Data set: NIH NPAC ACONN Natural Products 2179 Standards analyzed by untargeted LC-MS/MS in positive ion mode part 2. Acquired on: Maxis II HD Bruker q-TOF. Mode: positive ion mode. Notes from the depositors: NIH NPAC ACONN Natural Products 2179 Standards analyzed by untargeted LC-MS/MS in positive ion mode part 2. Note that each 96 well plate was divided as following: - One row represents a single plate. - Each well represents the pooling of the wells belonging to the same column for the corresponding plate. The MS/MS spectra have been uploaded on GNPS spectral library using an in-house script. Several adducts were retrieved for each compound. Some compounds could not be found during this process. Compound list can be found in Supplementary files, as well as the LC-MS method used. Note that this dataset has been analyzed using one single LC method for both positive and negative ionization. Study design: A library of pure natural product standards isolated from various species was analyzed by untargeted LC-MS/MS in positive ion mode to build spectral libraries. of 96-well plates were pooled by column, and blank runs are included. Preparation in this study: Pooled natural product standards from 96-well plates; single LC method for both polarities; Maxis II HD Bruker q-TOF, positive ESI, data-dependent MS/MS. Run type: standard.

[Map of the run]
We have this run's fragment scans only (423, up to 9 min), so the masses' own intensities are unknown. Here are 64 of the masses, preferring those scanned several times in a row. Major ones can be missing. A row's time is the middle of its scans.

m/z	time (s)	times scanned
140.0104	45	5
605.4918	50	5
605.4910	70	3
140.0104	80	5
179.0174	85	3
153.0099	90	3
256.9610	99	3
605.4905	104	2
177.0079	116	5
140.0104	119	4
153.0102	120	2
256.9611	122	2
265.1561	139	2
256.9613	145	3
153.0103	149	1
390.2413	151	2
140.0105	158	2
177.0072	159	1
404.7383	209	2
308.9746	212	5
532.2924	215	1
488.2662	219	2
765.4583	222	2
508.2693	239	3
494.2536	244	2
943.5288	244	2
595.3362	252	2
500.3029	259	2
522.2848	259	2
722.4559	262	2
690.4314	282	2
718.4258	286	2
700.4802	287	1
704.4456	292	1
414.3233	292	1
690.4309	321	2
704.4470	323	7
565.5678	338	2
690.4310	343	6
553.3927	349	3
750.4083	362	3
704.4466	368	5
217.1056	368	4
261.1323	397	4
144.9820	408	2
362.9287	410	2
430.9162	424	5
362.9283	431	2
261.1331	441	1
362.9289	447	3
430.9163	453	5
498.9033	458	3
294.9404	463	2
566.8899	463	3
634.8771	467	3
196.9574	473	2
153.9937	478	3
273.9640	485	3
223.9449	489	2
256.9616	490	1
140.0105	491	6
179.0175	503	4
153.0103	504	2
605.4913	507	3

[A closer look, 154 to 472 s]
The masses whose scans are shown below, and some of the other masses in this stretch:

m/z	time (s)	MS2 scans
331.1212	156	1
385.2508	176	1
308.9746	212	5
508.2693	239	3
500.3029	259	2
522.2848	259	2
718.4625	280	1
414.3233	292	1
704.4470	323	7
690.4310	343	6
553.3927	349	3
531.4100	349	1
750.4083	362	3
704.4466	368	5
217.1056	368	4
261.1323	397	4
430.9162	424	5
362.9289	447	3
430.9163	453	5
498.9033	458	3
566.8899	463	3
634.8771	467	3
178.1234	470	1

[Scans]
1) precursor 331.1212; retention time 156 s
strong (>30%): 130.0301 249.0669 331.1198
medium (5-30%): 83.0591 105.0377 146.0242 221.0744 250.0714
C19H14N4O2, seen as [M+H]+; assigned to Auranthine, O=C1NC2CCc3nc4ccccc4c(=O)n3C2=Nc2ccccc21. Estimated probability 1.00. Class: Benzodiazepines.
Ranked candidates for C19H14N4O2 [M+H]+: 100% Auranthine, O=C1NC2CCc3nc4ccccc4c(=O)n3C2=Nc2ccccc21; 0% not listed

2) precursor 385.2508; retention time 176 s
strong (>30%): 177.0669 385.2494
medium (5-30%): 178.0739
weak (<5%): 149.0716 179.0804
Ion C23H33N2O3+, likely [M+H]+ of C23H32N2O3; structure open. Estimated probability 0.94.
Ranked candidates for C23H32N2O3 [M+H]+: 20% CC1CCC2C(C)(C)C(O)CCC2(C)C12Cc1c(O)cc3c(c1O2)CNC3=N; 18% CC1CCC2C(C)(C)C(O)CCC2(C)C12Cc1c(O)cc3c(c1O2)C(N)=NC3; 62% not listed

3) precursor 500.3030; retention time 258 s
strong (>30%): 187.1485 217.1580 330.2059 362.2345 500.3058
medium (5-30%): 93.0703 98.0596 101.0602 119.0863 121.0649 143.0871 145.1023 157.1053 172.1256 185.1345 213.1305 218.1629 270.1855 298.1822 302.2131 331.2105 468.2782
Ion C29H42NO6+, likely [M+H]+ of C29H41NO6; structure open. Estimated probability 0.90.
Ranked candidates for C29H41NO6 [M+H]+: 21% CC=CC=CC=CC(=O)OC1C(OC)C2=C(C(=O)N(CCCC(=O)OC)C2)C2(C)CCCC(C)(C)C12 (in silico); 79% not listed

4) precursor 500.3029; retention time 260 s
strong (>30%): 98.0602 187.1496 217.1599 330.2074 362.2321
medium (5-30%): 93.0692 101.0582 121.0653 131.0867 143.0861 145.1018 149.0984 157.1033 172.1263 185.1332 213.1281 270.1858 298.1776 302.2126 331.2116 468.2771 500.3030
Ion C29H42NO6+, likely [M+H]+ of C29H41NO6; structure open. Estimated probability 0.90.
Ranked candidates for C29H41NO6 [M+H]+: 21% CC=CC=CC=CC(=O)OC1C(OC)C2=C(C(=O)N(CCCC(=O)OC)C2)C2(C)CCCC(C)(C)C12 (in silico); 79% not listed

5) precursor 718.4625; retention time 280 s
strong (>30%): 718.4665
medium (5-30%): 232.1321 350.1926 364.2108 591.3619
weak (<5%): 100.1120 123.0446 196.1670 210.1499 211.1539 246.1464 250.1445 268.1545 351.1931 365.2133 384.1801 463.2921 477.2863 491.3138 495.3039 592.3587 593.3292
Ion C37H65N3NaO9+, likely [M+Na]+ of C37H65N3O9; structure open. Estimated probability 0.97.
Ranked candidates for C37H65N3O9 [M+Na]+: 11% CCC(C)C1C(=O)OC(C(C)C)C(=O)N(C)C(C(C)CC)C(=O)OC(C(C)C)C(=O)N(C)C(C(C)CC)C(=O)OC(CC(C)C)C(=O)N1C (in silico); 10% CCC(C)C1OC(=O)C(C(C)C)N(C)C(=O)C(C(C)CC)OC(=O)C(C(C)C)N(C)C(=O)C(C(C)CC)OC(=O)C(CC(C)C)N(C)C1=O; 4% CCCCCC1C(=O)OC(C(C)C)C(=O)N(C)C(CCCC)C(=O)OC(C(C)C)C(=O)N(C)C(C(C)CC)C(=O)OC(C(C)C)C(=O)N1C (in silico); 75% not listed

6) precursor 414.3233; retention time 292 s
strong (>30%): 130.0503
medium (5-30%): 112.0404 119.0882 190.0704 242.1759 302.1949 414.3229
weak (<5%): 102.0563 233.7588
Ion C23H44NO5+, likely [M+H]+ of C23H43NO5; structure open. Estimated probability 0.92.

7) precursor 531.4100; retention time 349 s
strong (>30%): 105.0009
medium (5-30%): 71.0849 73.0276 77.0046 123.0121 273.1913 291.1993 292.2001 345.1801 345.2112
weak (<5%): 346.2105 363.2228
Ion C30H59O5S+, likely [M+H]+ of C30H58O5S; structure open. Estimated probability 0.97.
Ranked candidates for C30H58O5S [M+H]+: 44% Didodecyl 3,3'-sulphinylbispropionate, CCCCCCCCCCCCOC(=O)CC[S+]([O-])CCC(=O)OCCCCCCCCCCCC; 4% CCCCCCCCCCCCOC(=O)CCSCCC(=O)OCCCCCCC(O)CCCCC; 3% CCCCCCCCCCCCOC(=O)CCSCC(O)C(=O)OCCCCCCCCCCCC; 3% CCCCCCCCCCCCOC(=O)CCSCCC(=O)OCCCCCCCCCCCCO (in silico); 46% not listed

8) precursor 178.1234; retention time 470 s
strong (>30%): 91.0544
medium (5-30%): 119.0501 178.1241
Ion formula C11H16NO+; adduct and structure open. Estimated probability 0.99.
Ranked candidates for C11H16NO [M]+: 21% (2-formylphenyl)methyl-trimethylazanium, C[N+](C)(C)Cc1ccccc1C=O; 21% (4-formylphenyl)methyl-trimethylazanium, C[N+](C)(C)Cc1ccc(C=O)cc1; 5% trimethyl-(2-oxo-1-phenylethyl)azanium, C[N+](C)(C)C(C=O)c1ccccc1; 5% trimethyl(phenacyl)azanium, C[N+](C)(C)CC(=O)c1ccccc1; 48% not listed

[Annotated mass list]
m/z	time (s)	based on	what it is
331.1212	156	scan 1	Auranthine, C19H14N4O2 [M+H]+
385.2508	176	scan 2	probably C23H32N2O3 [M+H]+
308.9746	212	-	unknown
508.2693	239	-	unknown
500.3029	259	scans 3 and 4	probably C29H41NO6 [M+H]+
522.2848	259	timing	probably [M+Na]+ of the molecule that gives 500.3029 (C29H41NO6)
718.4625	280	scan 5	probably C37H65N3O9 [M+Na]+
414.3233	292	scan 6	probably C23H43NO5 [M+H]+
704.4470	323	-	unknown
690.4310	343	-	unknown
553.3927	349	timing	probably [M+Na]+ of the molecule that gives 531.4100 (C30H58O5S)
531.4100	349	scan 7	probably C30H58O5S [M+H]+
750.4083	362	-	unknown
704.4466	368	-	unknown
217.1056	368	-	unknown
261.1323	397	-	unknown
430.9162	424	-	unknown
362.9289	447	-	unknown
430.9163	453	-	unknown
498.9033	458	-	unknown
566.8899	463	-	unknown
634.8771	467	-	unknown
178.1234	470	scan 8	C11H16NO+

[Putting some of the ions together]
- At 259 s, 2 masses probably come from one molecule, C29H41NO6: 500.3029 [M+H]+ and 522.2848 [M+Na]+.
- At 349 s, 2 masses probably come from one molecule, C30H58O5S: 531.4100 [M+H]+ and 553.3927 [M+Na]+.